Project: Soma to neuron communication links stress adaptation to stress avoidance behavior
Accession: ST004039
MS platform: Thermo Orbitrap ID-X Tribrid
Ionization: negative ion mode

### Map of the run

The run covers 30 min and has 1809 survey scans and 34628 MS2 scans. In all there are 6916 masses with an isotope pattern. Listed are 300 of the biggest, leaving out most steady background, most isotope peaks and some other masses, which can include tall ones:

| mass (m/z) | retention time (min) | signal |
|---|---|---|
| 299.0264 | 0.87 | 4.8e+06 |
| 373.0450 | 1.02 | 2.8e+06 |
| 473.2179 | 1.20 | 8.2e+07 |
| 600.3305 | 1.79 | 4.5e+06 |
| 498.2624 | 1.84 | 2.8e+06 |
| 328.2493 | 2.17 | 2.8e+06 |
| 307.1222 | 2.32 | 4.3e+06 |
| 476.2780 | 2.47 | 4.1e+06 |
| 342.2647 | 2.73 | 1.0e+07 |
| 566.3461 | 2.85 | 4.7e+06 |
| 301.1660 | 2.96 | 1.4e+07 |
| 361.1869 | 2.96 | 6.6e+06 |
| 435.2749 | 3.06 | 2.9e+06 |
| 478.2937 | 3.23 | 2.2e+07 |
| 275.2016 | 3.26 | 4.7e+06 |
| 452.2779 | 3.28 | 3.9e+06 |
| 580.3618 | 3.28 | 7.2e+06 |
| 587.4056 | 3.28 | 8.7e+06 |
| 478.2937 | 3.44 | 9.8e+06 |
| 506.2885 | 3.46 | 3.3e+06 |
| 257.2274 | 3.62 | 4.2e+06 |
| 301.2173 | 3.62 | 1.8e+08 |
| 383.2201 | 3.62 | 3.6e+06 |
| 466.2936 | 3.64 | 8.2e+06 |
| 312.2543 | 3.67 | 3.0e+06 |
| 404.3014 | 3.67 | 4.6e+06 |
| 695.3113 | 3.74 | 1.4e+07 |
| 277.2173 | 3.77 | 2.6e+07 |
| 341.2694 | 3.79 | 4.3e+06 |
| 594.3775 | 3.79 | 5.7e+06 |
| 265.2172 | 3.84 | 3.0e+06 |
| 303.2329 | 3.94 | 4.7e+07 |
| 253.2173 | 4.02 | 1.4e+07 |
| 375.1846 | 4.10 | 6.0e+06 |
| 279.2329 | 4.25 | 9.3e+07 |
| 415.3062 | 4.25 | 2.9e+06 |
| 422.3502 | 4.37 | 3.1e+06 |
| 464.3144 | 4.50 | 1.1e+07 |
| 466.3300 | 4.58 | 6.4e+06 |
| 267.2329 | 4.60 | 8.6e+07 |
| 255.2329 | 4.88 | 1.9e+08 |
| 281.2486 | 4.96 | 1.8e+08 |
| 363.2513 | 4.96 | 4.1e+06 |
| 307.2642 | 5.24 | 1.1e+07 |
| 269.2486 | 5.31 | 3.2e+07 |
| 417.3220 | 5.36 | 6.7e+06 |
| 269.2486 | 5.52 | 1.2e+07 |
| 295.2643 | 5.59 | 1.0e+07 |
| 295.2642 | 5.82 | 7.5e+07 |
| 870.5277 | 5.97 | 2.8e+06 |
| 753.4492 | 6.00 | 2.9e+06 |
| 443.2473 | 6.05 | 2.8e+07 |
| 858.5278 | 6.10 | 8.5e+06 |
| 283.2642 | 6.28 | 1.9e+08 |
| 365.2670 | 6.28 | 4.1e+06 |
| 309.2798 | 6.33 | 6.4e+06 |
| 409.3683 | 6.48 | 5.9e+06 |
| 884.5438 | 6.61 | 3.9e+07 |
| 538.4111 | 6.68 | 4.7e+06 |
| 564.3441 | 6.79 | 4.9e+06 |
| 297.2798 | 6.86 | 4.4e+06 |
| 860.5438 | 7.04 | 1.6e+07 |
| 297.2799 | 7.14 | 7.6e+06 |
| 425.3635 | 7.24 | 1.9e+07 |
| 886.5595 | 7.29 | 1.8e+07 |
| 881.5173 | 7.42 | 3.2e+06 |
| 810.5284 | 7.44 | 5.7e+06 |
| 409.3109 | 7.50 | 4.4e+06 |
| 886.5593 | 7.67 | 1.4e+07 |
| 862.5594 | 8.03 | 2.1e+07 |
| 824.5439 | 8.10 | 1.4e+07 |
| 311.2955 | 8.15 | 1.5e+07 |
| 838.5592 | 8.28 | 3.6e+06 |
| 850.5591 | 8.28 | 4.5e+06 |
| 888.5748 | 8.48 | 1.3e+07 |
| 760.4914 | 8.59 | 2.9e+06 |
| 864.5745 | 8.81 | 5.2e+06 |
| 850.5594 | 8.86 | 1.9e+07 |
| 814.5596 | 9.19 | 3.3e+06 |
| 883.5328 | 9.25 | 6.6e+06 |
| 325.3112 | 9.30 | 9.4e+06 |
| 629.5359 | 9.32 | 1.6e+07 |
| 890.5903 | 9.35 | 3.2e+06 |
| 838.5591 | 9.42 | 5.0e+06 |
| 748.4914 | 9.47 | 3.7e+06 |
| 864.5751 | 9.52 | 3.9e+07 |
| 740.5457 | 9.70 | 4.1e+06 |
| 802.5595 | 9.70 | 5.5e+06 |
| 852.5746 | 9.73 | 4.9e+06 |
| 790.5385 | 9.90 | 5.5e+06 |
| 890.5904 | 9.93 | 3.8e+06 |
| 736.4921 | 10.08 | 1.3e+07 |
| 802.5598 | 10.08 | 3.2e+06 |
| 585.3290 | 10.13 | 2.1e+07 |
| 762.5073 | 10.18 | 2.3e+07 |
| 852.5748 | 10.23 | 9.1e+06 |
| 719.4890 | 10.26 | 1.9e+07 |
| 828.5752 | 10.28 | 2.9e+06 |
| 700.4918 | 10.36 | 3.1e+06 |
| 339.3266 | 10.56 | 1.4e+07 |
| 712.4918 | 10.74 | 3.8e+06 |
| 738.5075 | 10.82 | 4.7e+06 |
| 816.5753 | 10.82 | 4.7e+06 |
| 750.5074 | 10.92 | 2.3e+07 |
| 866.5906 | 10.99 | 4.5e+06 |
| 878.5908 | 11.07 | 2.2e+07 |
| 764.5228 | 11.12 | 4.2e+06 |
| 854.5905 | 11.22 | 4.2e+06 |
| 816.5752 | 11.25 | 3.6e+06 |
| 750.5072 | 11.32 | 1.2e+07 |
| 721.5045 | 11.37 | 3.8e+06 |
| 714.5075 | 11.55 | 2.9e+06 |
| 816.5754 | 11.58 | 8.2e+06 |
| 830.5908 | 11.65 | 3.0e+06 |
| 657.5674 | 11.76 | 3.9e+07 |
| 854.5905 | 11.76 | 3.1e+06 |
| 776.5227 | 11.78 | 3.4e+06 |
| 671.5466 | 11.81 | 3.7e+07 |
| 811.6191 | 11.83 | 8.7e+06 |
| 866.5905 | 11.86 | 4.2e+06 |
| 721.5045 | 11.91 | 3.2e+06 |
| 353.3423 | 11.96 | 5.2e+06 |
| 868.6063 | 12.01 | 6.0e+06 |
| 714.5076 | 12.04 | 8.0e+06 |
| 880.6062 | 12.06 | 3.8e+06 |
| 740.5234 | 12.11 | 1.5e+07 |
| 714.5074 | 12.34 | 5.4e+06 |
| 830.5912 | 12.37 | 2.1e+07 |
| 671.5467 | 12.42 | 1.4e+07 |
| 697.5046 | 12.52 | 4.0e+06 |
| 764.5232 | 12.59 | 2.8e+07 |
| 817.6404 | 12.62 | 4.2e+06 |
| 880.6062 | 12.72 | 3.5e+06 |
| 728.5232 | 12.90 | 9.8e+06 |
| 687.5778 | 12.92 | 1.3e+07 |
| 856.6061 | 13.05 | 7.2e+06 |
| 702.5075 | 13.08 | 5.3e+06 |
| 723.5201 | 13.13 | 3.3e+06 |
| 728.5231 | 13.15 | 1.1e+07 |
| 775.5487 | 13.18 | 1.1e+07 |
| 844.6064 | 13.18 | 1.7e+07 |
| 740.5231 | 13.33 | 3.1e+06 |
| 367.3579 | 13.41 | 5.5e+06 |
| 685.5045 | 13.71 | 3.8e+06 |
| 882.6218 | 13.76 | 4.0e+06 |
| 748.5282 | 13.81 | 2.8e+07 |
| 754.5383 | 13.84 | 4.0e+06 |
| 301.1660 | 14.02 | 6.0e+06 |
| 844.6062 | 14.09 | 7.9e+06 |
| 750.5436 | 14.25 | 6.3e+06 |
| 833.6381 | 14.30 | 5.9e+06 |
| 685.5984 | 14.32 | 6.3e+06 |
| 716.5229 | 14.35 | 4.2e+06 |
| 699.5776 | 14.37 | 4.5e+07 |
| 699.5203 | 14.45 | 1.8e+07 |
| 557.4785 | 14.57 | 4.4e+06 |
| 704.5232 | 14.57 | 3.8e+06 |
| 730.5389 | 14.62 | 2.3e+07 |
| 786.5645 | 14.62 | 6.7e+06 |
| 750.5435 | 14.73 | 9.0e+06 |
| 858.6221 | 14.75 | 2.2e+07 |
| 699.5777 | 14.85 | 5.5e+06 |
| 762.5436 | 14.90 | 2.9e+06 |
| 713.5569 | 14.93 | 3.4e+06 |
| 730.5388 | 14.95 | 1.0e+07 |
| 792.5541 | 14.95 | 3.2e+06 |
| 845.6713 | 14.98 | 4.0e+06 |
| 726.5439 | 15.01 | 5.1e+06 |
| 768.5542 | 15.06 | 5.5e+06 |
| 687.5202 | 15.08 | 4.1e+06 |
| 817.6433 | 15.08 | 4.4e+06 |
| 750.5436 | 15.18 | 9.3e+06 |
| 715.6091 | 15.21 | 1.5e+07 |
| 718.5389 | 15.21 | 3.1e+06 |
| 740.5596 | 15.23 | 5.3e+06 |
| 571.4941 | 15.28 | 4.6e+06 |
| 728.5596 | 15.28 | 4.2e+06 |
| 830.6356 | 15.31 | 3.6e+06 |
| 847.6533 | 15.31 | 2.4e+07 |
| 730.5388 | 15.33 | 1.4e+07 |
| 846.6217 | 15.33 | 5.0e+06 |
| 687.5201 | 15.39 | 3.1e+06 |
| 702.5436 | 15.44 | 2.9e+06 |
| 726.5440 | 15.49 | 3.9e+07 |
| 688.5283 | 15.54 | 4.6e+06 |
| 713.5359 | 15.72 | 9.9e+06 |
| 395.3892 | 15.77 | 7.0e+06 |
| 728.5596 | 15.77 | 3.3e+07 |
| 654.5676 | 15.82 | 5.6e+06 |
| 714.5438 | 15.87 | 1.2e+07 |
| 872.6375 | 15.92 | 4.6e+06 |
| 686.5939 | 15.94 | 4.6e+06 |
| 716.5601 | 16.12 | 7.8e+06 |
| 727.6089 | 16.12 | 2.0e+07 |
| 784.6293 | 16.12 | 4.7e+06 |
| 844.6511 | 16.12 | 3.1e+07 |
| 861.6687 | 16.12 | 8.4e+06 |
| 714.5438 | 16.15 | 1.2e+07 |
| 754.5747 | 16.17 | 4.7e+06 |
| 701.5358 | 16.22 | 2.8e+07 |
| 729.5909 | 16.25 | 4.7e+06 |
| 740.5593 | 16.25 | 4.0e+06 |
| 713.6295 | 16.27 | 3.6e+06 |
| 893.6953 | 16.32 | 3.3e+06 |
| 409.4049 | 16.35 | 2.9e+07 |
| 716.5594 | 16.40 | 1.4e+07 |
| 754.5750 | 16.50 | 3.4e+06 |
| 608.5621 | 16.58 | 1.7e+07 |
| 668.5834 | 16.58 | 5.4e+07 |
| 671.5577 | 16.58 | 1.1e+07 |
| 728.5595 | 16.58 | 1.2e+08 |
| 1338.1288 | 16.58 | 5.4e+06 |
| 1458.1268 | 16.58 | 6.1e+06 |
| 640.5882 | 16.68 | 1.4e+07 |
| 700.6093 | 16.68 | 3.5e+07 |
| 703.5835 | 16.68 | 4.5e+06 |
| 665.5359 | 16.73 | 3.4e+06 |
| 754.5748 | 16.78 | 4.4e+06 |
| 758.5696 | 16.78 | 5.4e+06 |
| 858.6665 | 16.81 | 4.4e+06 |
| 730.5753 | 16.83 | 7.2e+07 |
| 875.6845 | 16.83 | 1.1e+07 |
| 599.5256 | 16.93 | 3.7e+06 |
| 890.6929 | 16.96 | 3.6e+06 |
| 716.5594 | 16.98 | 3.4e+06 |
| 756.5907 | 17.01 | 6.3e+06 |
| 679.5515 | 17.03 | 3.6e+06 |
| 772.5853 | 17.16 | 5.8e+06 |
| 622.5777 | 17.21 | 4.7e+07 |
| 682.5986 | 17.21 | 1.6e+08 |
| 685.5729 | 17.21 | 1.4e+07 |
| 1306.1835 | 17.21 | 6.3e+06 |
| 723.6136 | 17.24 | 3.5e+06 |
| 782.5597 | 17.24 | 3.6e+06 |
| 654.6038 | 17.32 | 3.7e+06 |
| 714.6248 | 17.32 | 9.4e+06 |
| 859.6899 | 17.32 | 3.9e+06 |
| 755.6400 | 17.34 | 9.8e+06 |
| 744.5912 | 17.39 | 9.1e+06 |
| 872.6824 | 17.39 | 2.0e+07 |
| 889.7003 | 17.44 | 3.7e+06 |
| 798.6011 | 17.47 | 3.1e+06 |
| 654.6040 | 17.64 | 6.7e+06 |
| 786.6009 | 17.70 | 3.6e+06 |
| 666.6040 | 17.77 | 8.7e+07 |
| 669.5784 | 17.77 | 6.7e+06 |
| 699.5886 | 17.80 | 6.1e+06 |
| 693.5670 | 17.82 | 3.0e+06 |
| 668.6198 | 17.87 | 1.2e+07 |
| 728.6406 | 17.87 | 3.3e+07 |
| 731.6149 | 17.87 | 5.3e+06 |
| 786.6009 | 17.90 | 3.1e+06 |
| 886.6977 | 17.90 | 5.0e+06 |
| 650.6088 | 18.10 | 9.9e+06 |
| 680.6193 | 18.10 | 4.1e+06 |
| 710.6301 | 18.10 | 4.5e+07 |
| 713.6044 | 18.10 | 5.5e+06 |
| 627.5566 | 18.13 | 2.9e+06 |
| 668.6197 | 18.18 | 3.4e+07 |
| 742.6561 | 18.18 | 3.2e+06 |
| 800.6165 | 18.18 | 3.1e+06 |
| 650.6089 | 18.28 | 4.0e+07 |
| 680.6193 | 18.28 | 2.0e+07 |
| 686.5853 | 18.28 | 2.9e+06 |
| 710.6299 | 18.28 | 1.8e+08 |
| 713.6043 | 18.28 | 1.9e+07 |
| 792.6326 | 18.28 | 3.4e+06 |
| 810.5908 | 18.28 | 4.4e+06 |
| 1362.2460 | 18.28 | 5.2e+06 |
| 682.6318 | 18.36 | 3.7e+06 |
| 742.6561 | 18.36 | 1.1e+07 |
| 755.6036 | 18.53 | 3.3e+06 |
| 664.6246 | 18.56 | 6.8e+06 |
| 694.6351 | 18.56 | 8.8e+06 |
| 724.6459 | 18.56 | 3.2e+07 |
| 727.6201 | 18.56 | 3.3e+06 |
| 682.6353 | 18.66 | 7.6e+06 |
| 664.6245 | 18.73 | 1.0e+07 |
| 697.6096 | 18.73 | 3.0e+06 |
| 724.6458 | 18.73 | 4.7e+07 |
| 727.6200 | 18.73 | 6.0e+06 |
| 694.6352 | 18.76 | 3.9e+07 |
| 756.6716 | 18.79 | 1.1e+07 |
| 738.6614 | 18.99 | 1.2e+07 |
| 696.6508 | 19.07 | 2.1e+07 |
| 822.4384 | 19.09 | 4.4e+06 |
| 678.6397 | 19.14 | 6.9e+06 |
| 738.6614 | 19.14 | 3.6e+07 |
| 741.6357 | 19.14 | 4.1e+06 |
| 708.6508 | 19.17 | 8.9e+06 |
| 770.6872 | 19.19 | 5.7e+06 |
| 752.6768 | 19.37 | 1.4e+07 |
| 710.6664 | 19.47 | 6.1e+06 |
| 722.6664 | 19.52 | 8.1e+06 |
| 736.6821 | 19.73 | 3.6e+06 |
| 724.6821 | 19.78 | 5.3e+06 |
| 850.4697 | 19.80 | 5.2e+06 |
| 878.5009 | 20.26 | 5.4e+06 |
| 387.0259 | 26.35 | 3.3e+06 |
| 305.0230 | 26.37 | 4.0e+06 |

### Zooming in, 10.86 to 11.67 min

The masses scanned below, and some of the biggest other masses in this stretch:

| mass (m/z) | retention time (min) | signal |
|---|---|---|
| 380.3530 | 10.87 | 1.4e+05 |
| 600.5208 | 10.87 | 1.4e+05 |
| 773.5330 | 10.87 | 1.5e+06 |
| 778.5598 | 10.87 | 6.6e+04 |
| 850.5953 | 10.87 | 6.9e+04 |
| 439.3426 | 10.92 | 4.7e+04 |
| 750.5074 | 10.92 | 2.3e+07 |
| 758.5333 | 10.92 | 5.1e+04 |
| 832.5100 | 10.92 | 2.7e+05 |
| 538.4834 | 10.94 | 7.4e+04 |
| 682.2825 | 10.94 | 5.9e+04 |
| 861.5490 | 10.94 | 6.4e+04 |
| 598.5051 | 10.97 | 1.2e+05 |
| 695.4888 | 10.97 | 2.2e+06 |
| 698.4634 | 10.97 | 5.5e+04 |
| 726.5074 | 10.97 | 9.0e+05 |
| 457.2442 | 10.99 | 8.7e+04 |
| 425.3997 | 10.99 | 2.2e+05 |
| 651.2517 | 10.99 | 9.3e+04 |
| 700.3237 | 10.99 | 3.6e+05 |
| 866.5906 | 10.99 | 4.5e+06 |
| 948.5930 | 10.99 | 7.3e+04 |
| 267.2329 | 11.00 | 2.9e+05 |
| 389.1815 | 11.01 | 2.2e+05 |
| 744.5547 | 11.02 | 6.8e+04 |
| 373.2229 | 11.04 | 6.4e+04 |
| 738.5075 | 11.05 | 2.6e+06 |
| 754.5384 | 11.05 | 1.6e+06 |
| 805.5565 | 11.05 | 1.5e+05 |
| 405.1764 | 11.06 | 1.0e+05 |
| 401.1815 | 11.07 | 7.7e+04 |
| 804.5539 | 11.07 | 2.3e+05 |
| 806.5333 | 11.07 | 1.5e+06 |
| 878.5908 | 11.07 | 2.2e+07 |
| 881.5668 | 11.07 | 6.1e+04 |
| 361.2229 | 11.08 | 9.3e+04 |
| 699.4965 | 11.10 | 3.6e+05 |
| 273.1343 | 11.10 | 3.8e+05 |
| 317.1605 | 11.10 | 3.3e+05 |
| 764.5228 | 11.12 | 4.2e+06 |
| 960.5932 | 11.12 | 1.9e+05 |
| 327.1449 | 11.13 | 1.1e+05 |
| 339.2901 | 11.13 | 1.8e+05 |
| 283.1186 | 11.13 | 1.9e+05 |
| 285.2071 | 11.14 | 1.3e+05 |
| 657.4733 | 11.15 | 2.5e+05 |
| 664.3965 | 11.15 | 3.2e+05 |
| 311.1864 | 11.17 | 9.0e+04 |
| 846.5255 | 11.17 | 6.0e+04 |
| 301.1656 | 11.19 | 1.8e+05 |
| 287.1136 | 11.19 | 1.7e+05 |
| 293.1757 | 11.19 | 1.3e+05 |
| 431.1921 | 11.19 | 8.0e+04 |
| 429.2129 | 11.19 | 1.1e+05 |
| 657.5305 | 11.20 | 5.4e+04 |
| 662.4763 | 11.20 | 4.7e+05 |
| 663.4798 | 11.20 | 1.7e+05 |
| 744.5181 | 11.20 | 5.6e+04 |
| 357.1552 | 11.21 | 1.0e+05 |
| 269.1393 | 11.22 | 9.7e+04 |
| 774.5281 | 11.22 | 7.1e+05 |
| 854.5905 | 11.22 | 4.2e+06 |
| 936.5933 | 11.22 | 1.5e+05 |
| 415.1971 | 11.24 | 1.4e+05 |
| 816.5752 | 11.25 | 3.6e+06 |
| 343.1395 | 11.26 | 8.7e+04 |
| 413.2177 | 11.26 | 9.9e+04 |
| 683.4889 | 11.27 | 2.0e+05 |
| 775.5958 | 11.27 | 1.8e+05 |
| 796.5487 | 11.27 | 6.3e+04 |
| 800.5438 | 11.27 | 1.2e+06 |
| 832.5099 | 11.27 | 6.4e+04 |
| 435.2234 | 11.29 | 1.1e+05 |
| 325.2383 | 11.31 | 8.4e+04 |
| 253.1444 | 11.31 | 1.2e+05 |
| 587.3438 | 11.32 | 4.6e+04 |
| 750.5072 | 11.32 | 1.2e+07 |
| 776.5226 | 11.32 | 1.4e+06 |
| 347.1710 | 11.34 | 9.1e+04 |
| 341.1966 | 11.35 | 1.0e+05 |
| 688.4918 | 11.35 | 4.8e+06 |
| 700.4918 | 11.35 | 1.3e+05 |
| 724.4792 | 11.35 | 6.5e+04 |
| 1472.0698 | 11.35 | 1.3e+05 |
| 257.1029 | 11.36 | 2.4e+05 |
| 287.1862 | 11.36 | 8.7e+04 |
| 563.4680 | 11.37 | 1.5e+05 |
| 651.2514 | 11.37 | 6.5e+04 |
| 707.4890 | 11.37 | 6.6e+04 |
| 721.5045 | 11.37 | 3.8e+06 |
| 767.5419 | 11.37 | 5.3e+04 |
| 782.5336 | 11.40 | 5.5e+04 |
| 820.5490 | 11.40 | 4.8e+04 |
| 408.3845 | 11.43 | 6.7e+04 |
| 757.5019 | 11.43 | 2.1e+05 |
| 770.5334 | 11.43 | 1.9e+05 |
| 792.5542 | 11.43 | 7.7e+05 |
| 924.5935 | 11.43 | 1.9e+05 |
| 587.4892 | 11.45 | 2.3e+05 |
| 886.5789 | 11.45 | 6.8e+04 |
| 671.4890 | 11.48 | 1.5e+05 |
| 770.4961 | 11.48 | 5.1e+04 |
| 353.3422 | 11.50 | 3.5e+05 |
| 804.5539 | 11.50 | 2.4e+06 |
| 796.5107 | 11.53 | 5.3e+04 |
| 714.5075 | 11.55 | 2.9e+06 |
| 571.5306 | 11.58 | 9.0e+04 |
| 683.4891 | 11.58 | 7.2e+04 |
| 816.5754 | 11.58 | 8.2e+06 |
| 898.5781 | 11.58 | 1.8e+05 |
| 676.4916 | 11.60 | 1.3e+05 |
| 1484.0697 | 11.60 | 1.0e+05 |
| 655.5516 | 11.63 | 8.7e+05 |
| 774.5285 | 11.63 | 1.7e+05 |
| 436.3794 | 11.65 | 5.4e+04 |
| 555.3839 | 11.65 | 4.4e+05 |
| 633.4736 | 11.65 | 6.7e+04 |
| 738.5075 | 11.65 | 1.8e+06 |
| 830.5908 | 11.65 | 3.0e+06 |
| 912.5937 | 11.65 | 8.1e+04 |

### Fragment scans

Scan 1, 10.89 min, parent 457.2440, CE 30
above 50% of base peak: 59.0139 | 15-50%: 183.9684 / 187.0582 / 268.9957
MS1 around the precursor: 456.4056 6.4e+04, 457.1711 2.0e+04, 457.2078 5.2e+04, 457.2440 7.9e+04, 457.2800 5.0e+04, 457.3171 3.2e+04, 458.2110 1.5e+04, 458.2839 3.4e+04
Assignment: Ion formula probably C23H37O9-. A better scan would help confirm this. The spectrum may be mixed.
Peak formulas, by exact mass:
  59.0139 C2H3O2-

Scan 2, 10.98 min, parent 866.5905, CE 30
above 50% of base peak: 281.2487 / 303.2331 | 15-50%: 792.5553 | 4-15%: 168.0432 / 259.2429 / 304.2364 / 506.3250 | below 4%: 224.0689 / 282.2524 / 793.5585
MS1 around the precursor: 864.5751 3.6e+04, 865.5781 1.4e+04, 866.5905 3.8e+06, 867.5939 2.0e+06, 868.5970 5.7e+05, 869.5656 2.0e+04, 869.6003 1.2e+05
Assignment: Fragments are those of a phosphatidylcholine. Mass fits PC 18:1_20:4, C46H82NO8P, as [M+CH3COO]-. Chain lengths come from the fragments; sn-positions and double-bond positions are open.
Peak formulas, by exact mass:
  792.5553 C45H79NO8P- (C3H6O2 lost)
  506.3250 C25H49NO7P-
  303.2331 C20H31O2-
  281.2487 C18H33O2-
  259.2429 C19H31-
  168.0432 C4H11NO4P-

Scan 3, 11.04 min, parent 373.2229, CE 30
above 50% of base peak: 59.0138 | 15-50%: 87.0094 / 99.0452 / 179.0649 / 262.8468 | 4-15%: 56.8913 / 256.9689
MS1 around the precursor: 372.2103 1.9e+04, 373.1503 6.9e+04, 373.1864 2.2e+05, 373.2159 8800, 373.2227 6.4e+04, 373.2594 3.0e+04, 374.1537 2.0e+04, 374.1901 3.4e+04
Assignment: Ion formula C19H33O7-; adduct and structure open.
Peak formulas, by exact mass:
  99.0452 C5H7O2-
  87.0094 C3H3O3-
  59.0138 C2H3O2-

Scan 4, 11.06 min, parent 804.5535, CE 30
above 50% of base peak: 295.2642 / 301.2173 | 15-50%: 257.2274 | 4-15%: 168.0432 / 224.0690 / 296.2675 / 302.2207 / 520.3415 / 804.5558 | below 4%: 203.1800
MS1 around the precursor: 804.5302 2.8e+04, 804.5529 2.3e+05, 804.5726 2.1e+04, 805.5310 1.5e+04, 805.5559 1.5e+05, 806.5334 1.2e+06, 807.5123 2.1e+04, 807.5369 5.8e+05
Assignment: Ion formula probably C46H79NO8P-.
Peak formulas, by exact mass:
  804.5558 precursor
  520.3415 C26H51NO7P-
  301.2173 C20H29O2-
  295.2642 C19H35O2-
  257.2274 C19H29-
  224.0690 C7H15NO5P-
  168.0432 C4H11NO4P-

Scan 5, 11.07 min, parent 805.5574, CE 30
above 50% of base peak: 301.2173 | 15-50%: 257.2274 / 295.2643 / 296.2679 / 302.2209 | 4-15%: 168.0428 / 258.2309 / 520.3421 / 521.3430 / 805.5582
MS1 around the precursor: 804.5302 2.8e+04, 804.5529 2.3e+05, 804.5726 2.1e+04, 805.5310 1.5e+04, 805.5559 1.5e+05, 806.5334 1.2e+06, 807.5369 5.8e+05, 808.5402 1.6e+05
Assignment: Ion formula probably C46H79NO8P-.

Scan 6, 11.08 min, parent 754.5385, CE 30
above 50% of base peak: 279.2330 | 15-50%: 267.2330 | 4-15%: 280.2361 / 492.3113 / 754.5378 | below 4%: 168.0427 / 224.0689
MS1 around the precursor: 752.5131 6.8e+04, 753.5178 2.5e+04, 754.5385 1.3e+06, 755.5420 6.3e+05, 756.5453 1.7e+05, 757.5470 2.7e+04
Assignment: C42H77NO8P-; most likely C42H78NO8P as [M-H]-. No structure assigned. Class: Glycerophospholipids.
Peak formulas, by exact mass:
  754.5378 precursor
  279.2330 C18H31O2-
  267.2330 C17H31O2-

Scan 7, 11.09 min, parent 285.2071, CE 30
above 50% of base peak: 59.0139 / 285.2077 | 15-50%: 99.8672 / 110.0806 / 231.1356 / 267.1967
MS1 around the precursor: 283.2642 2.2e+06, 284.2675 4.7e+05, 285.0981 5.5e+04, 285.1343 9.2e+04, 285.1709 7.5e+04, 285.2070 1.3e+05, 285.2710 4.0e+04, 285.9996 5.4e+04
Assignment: Ion formula C16H29O4-; adduct and structure open.
Peak formulas, by exact mass:
  285.2077 precursor
  267.1967 C16H27O3- (H2O lost)
  59.0139 C2H3O2-

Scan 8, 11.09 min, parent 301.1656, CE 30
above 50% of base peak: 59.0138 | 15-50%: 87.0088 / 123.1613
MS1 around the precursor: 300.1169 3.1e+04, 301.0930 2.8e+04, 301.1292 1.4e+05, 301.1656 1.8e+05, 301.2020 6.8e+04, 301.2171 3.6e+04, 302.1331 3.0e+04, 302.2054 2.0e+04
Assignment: Ion formula C15H25O6-; adduct and structure open.
Peak formulas, by exact mass:
  87.0088 C3H3O3-
  59.0138 C2H3O2-

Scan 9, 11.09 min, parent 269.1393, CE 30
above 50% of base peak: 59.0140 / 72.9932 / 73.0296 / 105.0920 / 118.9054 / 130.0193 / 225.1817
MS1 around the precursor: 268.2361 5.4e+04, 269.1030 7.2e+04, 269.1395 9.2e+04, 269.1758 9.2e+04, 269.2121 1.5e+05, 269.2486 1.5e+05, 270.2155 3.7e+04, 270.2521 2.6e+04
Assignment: Ion formula C14H21O5-; adduct and structure open.
Peak formulas, by exact mass:
  105.0920 C5H13O2-
  73.0296 C3H5O2-
  72.9932 C2HO3-
  59.0140 C2H3O2-

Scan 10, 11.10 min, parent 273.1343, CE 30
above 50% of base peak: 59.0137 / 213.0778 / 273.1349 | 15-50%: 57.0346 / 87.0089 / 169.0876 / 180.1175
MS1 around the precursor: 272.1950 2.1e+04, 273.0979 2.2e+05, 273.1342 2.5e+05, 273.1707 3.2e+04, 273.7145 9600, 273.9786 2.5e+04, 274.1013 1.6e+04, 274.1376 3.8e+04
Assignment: Ion formula C13H21O6-; adduct and structure open.
Peak formulas, by exact mass:
  273.1349 precursor
  213.0778 C10H13O5- (C3H8O lost)
  169.0876 C9H13O3-
  87.0089 C3H3O3-
  59.0137 C2H3O2-
  57.0346 C3H5O-

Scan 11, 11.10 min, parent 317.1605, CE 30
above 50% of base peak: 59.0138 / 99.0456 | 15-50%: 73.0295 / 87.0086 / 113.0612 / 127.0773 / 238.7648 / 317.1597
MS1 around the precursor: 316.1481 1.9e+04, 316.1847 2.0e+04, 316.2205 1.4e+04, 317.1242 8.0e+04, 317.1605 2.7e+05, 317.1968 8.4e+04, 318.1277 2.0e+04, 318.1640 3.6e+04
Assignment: Ion formula C15H25O7-; adduct and structure open.
Peak formulas, by exact mass:
  317.1597 precursor
  127.0773 C7H11O2-
  113.0612 C6H9O2-
  99.0456 C5H7O2-
  87.0086 C3H3O3-
  73.0295 C3H5O2-
  59.0138 C2H3O2-

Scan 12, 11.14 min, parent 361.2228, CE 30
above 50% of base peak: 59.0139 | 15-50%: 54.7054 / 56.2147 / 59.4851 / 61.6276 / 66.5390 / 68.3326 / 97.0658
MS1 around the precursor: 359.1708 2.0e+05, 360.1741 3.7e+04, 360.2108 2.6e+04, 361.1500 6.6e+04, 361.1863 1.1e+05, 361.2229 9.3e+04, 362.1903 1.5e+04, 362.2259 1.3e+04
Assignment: Ion formula C18H33O7-; adduct and structure open. The spectrum may be mixed.
Peak formulas, by exact mass:
  97.0658 C6H9O-
  59.0139 C2H3O2-

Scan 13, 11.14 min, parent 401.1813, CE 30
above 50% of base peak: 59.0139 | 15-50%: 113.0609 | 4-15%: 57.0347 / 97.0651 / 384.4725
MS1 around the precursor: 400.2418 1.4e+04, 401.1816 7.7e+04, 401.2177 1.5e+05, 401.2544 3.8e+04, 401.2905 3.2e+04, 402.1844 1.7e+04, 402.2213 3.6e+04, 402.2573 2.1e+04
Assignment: Ion formula C19H29O9-; adduct and structure open.
Peak formulas, by exact mass:
  113.0609 C6H9O2-
  97.0651 C6H9O-
  59.0139 C2H3O2-
  57.0347 C3H5O-

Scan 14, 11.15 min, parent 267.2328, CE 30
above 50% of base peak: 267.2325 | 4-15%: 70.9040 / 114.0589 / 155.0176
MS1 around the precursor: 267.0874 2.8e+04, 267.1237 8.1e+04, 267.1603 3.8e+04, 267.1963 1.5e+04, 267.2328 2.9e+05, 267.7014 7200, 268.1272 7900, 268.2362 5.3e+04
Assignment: Ion formula probably C17H31O2-. A better scan would help confirm this.

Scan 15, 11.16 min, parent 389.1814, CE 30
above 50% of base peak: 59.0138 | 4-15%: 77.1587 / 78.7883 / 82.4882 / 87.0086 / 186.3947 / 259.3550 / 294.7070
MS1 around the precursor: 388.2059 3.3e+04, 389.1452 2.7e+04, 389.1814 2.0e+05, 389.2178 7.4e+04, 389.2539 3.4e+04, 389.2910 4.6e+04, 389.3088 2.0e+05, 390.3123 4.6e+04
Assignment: Ion formula C18H29O9-; adduct and structure open. The spectrum may be mixed.
Peak formulas, by exact mass:
  87.0086 C3H3O3-
  59.0138 C2H3O2-

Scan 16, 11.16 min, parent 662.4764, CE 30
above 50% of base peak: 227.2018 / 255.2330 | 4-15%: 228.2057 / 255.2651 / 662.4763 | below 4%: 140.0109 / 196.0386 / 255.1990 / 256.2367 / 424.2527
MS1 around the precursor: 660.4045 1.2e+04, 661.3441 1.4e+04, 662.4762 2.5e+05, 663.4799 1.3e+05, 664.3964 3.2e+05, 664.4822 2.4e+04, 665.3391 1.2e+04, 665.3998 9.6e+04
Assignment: Fragments are those of a phosphatidylethanolamine. Mass fits PE 14:0_16:0, C35H70NO8P, as [M-H]-.
Peak formulas, by exact mass:
  662.4763 precursor
  255.2330 C16H31O2-
  227.2018 C14H27O2-

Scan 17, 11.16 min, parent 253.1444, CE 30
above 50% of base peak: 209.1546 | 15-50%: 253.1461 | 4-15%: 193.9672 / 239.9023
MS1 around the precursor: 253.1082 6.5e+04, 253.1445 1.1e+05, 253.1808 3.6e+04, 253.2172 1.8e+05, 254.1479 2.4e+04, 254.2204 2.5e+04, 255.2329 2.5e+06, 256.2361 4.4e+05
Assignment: C14H21O4-; most likely C14H22O4 as [M-H]-. No structure assigned. The spectrum may be mixed.
Peak formulas, by exact mass:
  253.1461 precursor
  209.1546 C13H21O2- (CO2 lost)
Ranked candidates for C14H22O4 [M-H]-:
  C=C1C(=O)OC(CCCCCCCC)C1C(=O)O (26%)
  4-methyl-2-octyl-5-oxo-2H-furan-3-carboxylic acid, CCCCCCCCC1OC(=O)C(C)=C1C(=O)O (3%)
  not listed (71%)

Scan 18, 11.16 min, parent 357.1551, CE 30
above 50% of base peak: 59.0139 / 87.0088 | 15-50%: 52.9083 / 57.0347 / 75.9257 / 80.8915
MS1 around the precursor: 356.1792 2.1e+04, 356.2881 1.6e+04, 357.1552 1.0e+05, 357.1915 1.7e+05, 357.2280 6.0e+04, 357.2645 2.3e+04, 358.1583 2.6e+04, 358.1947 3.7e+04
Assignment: Ion formula probably C17H25O8-. The spectrum may be mixed.
Peak formulas, by exact mass:
  87.0088 C3H3O3-
  59.0139 C2H3O2-
  57.0347 C3H5O-

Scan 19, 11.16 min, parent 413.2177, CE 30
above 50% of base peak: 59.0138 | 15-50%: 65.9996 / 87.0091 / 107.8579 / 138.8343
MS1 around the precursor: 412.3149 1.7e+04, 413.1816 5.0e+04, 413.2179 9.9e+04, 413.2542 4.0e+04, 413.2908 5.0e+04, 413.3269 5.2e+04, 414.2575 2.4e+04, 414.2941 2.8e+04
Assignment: Ion formula probably C21H33O8-. The spectrum may be mixed.
Peak formulas, by exact mass:
  87.0091 C3H3O3-
  59.0138 C2H3O2-

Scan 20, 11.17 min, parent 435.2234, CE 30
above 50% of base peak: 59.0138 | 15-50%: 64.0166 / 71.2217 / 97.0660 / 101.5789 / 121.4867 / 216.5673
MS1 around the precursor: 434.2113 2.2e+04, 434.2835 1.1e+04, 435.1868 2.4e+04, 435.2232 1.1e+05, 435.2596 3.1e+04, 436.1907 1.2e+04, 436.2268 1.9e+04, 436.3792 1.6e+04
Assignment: Ion formula probably C20H35O10-. A better scan would help confirm this.
Peak formulas, by exact mass:
  97.0660 C6H9O-
  59.0138 C2H3O2-

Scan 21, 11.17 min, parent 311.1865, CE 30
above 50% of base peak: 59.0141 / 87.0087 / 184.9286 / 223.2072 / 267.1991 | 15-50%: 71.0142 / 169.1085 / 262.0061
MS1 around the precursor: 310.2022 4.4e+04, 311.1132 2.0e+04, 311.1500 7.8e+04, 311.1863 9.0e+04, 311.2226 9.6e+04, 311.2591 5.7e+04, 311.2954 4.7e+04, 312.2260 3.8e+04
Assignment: Ion formula probably C17H27O5-. A better scan would help confirm this. The spectrum may be mixed.
Peak formulas, by exact mass:
  223.2072 C15H27O- (C2O4 lost)
  87.0087 C3H3O3-
  71.0142 C3H3O2-
  59.0141 C2H3O2-

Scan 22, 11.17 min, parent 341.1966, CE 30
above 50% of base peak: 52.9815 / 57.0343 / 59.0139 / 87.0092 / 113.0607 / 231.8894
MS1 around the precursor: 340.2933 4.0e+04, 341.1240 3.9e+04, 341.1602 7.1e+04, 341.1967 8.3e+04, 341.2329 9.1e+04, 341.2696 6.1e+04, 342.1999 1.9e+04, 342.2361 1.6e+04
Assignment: Ion formula probably C18H29O6-. The spectrum may be mixed.
Peak formulas, by exact mass:
  113.0607 C6H9O2-
  87.0092 C3H3O3-
  59.0139 C2H3O2-
  57.0343 C3H5O-

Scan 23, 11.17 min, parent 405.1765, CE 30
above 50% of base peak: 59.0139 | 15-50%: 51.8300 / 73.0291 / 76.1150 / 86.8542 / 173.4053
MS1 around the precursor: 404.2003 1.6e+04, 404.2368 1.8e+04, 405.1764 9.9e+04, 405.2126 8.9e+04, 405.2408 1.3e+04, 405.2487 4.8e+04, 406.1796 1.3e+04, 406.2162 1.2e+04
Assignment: Ion formula C18H29O10-; adduct and structure open. The spectrum may be mixed.
Peak formulas, by exact mass:
  73.0291 C3H5O2-
  59.0139 C2H3O2-

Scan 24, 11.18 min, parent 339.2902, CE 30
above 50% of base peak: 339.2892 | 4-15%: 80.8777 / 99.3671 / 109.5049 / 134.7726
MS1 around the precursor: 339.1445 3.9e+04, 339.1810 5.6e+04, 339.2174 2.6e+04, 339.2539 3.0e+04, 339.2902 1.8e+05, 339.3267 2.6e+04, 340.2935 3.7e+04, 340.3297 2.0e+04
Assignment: Ion formula probably C21H39O3-. A better scan would help confirm this.

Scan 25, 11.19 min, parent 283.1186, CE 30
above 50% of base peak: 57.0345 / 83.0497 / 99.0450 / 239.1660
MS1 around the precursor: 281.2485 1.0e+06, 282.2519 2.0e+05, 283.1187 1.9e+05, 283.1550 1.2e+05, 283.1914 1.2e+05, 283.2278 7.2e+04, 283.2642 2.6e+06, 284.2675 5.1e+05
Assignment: Ion formula C14H19O6-; adduct and structure open.
Peak formulas, by exact mass:
  99.0450 C5H7O2-
  83.0497 C5H7O-
  57.0345 C3H5O-

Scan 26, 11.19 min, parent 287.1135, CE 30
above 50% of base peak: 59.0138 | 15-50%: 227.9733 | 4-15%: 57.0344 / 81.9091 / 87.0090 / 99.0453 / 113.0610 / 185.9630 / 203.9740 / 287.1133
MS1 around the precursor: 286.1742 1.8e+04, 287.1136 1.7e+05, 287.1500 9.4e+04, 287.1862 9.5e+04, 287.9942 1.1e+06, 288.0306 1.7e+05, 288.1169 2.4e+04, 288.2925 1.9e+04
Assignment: Ion formula probably C13H19O7-. The spectrum may be mixed.
Peak formulas, by exact mass:
  287.1133 precursor
  113.0610 C6H9O2-
  99.0453 C5H7O2-
  87.0090 C3H3O3-
  59.0138 C2H3O2-
  57.0344 C3H5O-

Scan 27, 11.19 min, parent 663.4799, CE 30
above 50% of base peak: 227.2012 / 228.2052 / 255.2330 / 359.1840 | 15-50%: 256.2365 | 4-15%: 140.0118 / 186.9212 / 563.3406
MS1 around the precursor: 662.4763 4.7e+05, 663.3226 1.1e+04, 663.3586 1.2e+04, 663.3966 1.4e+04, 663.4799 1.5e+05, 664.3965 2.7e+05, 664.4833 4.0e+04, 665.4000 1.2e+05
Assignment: [M-H]- of PE 30:0, C35H70NO8P. What was isolated is the M+1 isotope of that ion.

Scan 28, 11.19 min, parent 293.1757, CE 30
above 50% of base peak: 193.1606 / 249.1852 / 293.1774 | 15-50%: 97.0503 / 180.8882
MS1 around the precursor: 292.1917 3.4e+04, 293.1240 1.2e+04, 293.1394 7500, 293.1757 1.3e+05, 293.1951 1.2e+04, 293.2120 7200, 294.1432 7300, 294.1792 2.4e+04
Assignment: C17H25O4-; most likely C17H26O4 as [M-H]-. No structure assigned.
Peak formulas, by exact mass:
  293.1774 precursor
  249.1852 C16H25O2- (CO2 lost)
  193.1606 C13H21O-

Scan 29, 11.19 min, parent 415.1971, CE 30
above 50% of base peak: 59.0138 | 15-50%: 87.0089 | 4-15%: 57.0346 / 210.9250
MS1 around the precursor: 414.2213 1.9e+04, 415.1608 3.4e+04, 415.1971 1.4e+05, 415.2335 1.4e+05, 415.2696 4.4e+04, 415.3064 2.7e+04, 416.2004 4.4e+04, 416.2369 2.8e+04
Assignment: Ion formula C20H31O9-; adduct and structure open.
Peak formulas, by exact mass:
  87.0089 C3H3O3-
  59.0138 C2H3O2-
  57.0346 C3H5O-

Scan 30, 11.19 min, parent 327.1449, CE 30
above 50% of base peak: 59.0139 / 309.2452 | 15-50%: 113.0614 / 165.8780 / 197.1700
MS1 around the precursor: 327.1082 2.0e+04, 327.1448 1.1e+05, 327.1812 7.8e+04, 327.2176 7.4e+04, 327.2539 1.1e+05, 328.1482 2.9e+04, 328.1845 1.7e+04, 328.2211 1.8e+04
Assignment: Ion formula probably C16H23O7-. A better scan would help confirm this. The spectrum may be mixed.

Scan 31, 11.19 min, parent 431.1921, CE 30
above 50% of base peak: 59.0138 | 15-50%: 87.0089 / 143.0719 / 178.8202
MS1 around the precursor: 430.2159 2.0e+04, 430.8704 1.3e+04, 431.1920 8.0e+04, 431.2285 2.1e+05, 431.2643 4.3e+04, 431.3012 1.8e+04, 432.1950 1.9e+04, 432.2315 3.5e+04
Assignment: Ion formula probably C20H31O10-. The spectrum may be mixed.
Peak formulas, by exact mass:
  143.0719 C7H11O3-
  87.0089 C3H3O3-
  59.0138 C2H3O2-

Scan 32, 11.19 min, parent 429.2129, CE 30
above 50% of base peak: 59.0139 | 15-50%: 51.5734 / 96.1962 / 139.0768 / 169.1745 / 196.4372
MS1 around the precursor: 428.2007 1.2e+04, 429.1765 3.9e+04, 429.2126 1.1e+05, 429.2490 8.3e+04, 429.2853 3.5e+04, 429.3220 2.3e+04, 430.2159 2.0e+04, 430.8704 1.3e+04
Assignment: Ion formula probably C21H33O9-. The spectrum may be mixed.
Peak formulas, by exact mass:
  139.0768 C8H11O2-
  59.0139 C2H3O2-

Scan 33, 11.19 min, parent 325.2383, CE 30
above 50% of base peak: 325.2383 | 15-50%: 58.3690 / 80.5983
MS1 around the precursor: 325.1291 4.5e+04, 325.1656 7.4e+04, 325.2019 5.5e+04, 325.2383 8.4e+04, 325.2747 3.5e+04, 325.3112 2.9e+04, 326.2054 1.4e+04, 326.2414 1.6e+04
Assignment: Ion formula C19H33O4-; adduct and structure open. A better scan would help confirm this. The spectrum may be mixed.

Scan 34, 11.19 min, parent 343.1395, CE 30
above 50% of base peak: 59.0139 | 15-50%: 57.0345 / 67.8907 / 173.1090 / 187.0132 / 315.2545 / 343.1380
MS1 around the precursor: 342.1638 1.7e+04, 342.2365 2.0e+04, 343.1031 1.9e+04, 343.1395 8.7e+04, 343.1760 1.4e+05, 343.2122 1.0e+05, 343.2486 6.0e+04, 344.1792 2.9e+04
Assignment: Ion formula probably C16H23O8-. A better scan would help confirm this. The spectrum may be mixed.
Peak formulas, by exact mass:
  343.1380 precursor
  59.0139 C2H3O2-
  57.0345 C3H5O-

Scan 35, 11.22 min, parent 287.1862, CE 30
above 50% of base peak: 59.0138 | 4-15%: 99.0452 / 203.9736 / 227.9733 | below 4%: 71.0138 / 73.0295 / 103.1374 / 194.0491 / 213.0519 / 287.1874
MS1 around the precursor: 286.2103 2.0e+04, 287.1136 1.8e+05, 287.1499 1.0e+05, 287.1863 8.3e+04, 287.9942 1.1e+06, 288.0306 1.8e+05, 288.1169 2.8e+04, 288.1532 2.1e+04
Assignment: Ion formula C15H27O5-; adduct and structure open. This ion alone may not settle the call.
Peak formulas, by exact mass:
  287.1874 precursor
  99.0452 C5H7O2-
  59.0138 C2H3O2-

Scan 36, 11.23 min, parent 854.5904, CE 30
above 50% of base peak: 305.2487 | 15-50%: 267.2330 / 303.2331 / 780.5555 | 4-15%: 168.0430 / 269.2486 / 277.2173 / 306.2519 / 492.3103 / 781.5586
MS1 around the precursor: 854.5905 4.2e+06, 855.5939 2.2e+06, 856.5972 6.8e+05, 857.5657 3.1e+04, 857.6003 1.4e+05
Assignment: phosphatidylcholine; PC 17:1_20:3; C45H82NO8P; [M+CH3COO]-.
Peak formulas, by exact mass:
  780.5555 C44H79NO8P- (C3H6O2 lost)
  492.3103 C24H47NO7P-
  305.2487 C20H33O2-
  303.2331 C20H31O2-
  277.2173 C18H29O2-
  269.2486 C17H33O2-
  267.2330 C17H31O2-
  168.0430 C4H11NO4P-

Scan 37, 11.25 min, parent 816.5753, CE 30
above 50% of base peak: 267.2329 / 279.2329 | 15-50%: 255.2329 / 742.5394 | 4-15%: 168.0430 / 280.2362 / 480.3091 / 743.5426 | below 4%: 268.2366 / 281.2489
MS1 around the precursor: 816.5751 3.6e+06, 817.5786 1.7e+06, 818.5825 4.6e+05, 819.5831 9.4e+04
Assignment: Lipid: PC 34:2 (C42H80NO8P, [M+CH3COO]-).
Peak formulas, by exact mass:
  742.5394 C41H77NO8P- (C3H6O2 lost)
  480.3091 C23H47NO7P-
  279.2329 C18H31O2-
  267.2329 C17H31O2-
  255.2329 C16H31O2-
  168.0430 C4H11NO4P-

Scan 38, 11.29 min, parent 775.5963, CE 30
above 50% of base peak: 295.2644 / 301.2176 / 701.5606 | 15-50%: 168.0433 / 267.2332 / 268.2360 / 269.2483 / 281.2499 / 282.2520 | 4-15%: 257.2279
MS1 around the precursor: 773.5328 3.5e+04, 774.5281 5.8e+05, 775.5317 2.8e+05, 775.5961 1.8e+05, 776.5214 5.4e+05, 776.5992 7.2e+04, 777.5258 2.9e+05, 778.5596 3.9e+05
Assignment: [M+CH3COO]- of SM 35:1;O2, C40H81N2O6P.
Peak formulas, by exact mass:
  701.5606 C39H78N2O6P- (C3H6O2 lost)
  301.2176 C20H29O2-
  295.2644 C19H35O2-
  269.2483 C17H33O2-
  267.2332 C17H31O2-
  257.2279 C19H29-
  168.0433 C4H11NO4P-

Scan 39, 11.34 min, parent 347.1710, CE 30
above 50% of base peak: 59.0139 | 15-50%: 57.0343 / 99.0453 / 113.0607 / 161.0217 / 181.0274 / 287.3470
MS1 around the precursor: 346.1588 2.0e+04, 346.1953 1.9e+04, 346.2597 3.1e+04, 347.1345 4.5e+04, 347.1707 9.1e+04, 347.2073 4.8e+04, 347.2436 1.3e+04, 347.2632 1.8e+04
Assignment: Ion formula probably C16H27O8-. The spectrum may be mixed.
Peak formulas, by exact mass:
  113.0607 C6H9O2-
  99.0453 C5H7O2-
  59.0139 C2H3O2-
  57.0343 C3H5O-

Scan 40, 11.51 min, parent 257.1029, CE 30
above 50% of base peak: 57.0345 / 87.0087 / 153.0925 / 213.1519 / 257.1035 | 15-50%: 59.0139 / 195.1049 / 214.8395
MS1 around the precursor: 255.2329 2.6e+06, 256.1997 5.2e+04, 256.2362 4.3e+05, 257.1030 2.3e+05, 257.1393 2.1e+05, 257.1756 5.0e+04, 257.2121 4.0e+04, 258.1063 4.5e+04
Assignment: Ion formula C12H17O6-; adduct and structure open.
Peak formulas, by exact mass:
  257.1035 precursor
  153.0925 C9H13O2-
  87.0087 C3H3O3-
  59.0139 C2H3O2-
  57.0345 C3H5O-

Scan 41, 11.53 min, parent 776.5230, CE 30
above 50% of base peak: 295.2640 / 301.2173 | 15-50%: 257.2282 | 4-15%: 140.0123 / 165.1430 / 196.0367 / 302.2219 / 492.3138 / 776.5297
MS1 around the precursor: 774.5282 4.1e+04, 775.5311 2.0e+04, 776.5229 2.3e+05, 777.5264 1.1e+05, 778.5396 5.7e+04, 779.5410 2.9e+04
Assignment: The fragments point to phosphatidylethanolamine: PE 19:1_20:5, C44H76NO8P, [M-H]-. Double-bond positions are not determined.
Peak formulas, by exact mass:
  776.5297 precursor
  301.2173 C20H29O2-
  295.2640 C19H35O2-
  257.2282 C19H29-
  140.0123 C2H7NO4P-

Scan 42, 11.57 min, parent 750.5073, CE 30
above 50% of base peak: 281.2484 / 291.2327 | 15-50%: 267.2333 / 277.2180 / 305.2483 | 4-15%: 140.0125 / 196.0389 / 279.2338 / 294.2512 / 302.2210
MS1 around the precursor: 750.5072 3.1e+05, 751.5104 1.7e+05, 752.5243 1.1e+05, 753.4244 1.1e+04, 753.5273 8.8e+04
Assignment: [M-H]- of PE 37:5, C42H74NO8P (rule-based lipid annotation).
Peak formulas, by exact mass:
  305.2483 C20H33O2-
  291.2327 C19H31O2-
  281.2484 C18H33O2-
  279.2338 C18H31O2-
  277.2180 C18H29O2-
  267.2333 C17H31O2-
  196.0389 C5H11NO5P-
  140.0125 C2H7NO4P-

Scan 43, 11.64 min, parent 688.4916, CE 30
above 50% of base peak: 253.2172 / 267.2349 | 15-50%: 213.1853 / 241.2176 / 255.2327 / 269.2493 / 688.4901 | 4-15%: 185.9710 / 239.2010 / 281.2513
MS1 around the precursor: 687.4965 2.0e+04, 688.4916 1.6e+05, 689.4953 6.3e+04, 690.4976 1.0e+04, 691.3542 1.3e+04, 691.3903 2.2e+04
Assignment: Lipid: PE 32:1 (C37H72NO8P, [M-H]-).
Peak formulas, by exact mass:
  688.4901 precursor
  269.2493 C17H33O2-
  255.2327 C16H31O2-
  253.2172 C16H29O2-
  241.2176 C15H29O2-
  239.2010 C15H27O2-
  213.1853 C13H25O2-

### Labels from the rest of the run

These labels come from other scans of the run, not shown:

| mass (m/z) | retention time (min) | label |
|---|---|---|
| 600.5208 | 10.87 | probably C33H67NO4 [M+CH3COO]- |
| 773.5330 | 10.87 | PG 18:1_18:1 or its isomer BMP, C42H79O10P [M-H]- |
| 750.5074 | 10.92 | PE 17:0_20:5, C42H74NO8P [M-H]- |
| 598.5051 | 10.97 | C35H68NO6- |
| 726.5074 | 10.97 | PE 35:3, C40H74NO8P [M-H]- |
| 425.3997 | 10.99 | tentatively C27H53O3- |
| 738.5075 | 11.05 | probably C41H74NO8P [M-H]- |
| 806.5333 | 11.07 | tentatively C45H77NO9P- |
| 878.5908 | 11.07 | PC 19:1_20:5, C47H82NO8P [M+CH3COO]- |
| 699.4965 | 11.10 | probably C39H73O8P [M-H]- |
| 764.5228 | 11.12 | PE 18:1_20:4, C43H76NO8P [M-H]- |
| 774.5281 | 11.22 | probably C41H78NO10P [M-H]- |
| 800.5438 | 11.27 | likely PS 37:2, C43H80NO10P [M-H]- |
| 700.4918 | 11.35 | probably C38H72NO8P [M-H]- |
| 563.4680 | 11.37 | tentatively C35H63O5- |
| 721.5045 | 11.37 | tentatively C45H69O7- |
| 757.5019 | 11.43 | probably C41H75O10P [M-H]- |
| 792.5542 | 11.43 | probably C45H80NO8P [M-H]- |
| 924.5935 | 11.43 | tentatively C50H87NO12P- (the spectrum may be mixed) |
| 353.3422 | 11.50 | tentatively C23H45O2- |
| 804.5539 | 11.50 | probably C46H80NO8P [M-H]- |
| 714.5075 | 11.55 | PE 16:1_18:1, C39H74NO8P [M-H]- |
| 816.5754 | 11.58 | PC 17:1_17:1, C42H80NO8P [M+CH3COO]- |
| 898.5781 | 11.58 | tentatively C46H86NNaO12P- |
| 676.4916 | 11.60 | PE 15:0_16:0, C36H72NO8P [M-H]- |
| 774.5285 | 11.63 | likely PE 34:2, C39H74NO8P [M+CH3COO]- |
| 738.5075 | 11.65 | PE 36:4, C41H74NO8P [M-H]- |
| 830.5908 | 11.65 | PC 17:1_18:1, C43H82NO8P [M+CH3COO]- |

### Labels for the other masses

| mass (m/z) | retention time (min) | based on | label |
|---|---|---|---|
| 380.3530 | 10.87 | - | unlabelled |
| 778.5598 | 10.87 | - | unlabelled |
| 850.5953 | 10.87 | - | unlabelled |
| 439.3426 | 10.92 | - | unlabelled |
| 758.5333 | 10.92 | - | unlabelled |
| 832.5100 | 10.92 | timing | probably [M-H+CH3COONa]- of the molecule that gives 750.5074 (PE 17:0_20:5) |
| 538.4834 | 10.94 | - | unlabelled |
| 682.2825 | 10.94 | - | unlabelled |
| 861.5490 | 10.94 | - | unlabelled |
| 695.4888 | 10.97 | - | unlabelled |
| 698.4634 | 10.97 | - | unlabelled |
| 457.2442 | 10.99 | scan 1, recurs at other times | tentatively C23H37O9- (the spectrum may be mixed) (perhaps background, or a peak's tail) |
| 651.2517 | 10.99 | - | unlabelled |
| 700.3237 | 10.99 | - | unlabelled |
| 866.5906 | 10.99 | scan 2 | PC 18:1_20:4, C46H82NO8P [M+CH3COO]- |
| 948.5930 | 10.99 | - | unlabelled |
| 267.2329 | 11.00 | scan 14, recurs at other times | tentatively C17H31O2- (perhaps background, or a peak's tail) |
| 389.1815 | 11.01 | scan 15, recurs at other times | C18H29O9- (the spectrum may be mixed) (perhaps background, or a peak's tail) |
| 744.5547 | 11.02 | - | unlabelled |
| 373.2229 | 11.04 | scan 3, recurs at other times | C19H33O7- (perhaps background, or a peak's tail) |
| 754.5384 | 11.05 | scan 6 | probably C42H78NO8P [M-H]- |
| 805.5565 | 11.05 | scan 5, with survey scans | probably an isotope peak of 804.5539 |
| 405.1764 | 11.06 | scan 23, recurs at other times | C18H29O10- (the spectrum may be mixed) (perhaps background, or a peak's tail) |
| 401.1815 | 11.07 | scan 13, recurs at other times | C19H29O9- (perhaps background, or a peak's tail) |
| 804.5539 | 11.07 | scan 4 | tentatively C46H79NO8P- |
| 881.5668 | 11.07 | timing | probably [M+NO3]- of the molecule that gives 878.5908 (PC 19:1_20:5) |
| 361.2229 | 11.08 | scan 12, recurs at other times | C18H33O7- (the spectrum may be mixed) (perhaps background, or a peak's tail) |
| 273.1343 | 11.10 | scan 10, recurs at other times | C13H21O6- (perhaps background, or a peak's tail) |
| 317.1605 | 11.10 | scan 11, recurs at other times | C15H25O7- (perhaps background, or a peak's tail) |
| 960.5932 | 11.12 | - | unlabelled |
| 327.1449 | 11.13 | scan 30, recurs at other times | tentatively C16H23O7- (the spectrum may be mixed) (perhaps background, or a peak's tail) |
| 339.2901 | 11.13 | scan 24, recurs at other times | tentatively C21H39O3- (perhaps background, or a peak's tail) |
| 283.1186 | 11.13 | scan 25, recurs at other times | C14H19O6- (perhaps background, or a peak's tail) |
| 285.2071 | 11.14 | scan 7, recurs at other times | C16H29O4- (perhaps background, or a peak's tail) |
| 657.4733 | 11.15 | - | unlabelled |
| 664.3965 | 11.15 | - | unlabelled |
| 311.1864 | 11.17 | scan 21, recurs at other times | tentatively C17H27O5- (the spectrum may be mixed) (perhaps background, or a peak's tail) |
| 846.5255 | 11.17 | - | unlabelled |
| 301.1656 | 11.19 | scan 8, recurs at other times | C15H25O6- (perhaps background, or a peak's tail) |
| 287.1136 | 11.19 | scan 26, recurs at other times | tentatively C13H19O7- (the spectrum may be mixed) (perhaps background, or a peak's tail) |
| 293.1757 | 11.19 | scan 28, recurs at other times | probably C17H26O4 [M-H]- (perhaps background, or a peak's tail) |
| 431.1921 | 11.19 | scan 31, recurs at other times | tentatively C20H31O10- (the spectrum may be mixed) (perhaps background, or a peak's tail) |
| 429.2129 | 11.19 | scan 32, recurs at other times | tentatively C21H33O9- (the spectrum may be mixed) (perhaps background, or a peak's tail) |
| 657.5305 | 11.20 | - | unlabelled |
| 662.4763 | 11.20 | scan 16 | PE 14:0_16:0, C35H70NO8P [M-H]- |
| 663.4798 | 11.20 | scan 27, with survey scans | probably an isotope peak of 662.4763 |
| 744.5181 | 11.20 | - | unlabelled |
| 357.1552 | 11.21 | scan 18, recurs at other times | tentatively C17H25O8- (the spectrum may be mixed) (perhaps background, or a peak's tail) |
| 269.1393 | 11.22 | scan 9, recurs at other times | C14H21O5- (perhaps background, or a peak's tail) |
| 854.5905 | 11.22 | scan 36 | PC 17:1_20:3, C45H82NO8P [M+CH3COO]- |
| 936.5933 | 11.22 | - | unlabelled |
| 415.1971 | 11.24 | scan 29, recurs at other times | C20H31O9- (perhaps background, or a peak's tail) |
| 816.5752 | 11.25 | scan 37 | PC 34:2, C42H80NO8P [M+CH3COO]- |
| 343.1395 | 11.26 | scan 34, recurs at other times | tentatively C16H23O8- (the spectrum may be mixed) (perhaps background, or a peak's tail) |
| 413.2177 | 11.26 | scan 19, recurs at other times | tentatively C21H33O8- (the spectrum may be mixed) (perhaps background, or a peak's tail) |
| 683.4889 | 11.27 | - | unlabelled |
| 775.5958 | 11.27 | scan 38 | SM 35:1;O2, C40H81N2O6P [M+CH3COO]- |
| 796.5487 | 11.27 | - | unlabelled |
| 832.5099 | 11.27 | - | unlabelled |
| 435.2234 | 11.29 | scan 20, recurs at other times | tentatively C20H35O10- (perhaps background, or a peak's tail) |
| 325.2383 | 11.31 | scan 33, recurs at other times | probably C19H33O4- (the spectrum may be mixed) (perhaps background, or a peak's tail) |
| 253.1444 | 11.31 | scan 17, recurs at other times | probably C14H22O4 [M-H]- (the spectrum may be mixed) (perhaps background, or a peak's tail) |
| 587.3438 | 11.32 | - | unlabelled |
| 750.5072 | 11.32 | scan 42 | PE 37:5, C42H74NO8P [M-H]- |
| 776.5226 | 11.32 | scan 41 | PE 19:1_20:5, C44H76NO8P [M-H]- |
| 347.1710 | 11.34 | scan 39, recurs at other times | tentatively C16H27O8- (the spectrum may be mixed) (perhaps background, or a peak's tail) |
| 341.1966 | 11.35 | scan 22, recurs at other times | tentatively C18H29O6- (the spectrum may be mixed) (perhaps background, or a peak's tail) |
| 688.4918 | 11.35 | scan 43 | PE 32:1, C37H72NO8P [M-H]- |
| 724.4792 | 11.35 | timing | probably [M+NO3]- of the molecule that gives 721.5045 (tentatively C43H66O5) |
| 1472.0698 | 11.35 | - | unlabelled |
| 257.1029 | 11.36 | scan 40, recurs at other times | C12H17O6- (perhaps background, or a peak's tail) |
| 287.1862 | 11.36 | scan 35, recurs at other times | probably C15H27O5- (perhaps background, or a peak's tail) |
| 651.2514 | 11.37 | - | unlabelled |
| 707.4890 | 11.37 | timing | probably [M+HCOO]- of the molecule that gives 721.5045 (tentatively C43H66O5) |
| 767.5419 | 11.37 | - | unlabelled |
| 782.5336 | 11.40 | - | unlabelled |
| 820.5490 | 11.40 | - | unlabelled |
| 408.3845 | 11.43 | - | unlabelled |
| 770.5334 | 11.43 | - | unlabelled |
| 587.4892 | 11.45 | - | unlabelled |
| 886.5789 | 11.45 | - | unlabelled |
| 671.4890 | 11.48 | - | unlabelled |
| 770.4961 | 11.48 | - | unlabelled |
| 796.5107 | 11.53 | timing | probably [M-H+CH3COONa]- of the molecule that gives 714.5075 (PE 16:1_18:1) |
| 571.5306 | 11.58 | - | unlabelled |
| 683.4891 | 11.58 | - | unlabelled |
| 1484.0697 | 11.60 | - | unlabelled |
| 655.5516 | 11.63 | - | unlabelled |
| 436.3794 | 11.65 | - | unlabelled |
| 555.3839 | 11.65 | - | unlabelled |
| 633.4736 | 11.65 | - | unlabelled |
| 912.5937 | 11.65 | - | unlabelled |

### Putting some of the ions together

- At 10.92 min, 2 masses probably come from one molecule, PE 17:0_20:5 (C42H74NO8P): 750.5074 [M-H]- and 832.5100 [M-H+CH3COONa]-.
- At 11.07 min, 2 masses probably come from one molecule, PC 19:1_20:5 (C47H82NO8P): 878.5908 [M+CH3COO]- and 881.5668 [M+NO3]-.
- At 11.37 min, 3 masses probably come from one molecule, C43H66O5: 721.5045 [M+CH3COO]-, 707.4890 [M+HCOO]- and 724.4792 [M+NO3]-.
- At 11.55 min, 2 masses probably come from one molecule, PE 16:1_18:1 (C39H74NO8P): 714.5075 [M-H]- and 796.5107 [M-H+CH3COONa]-.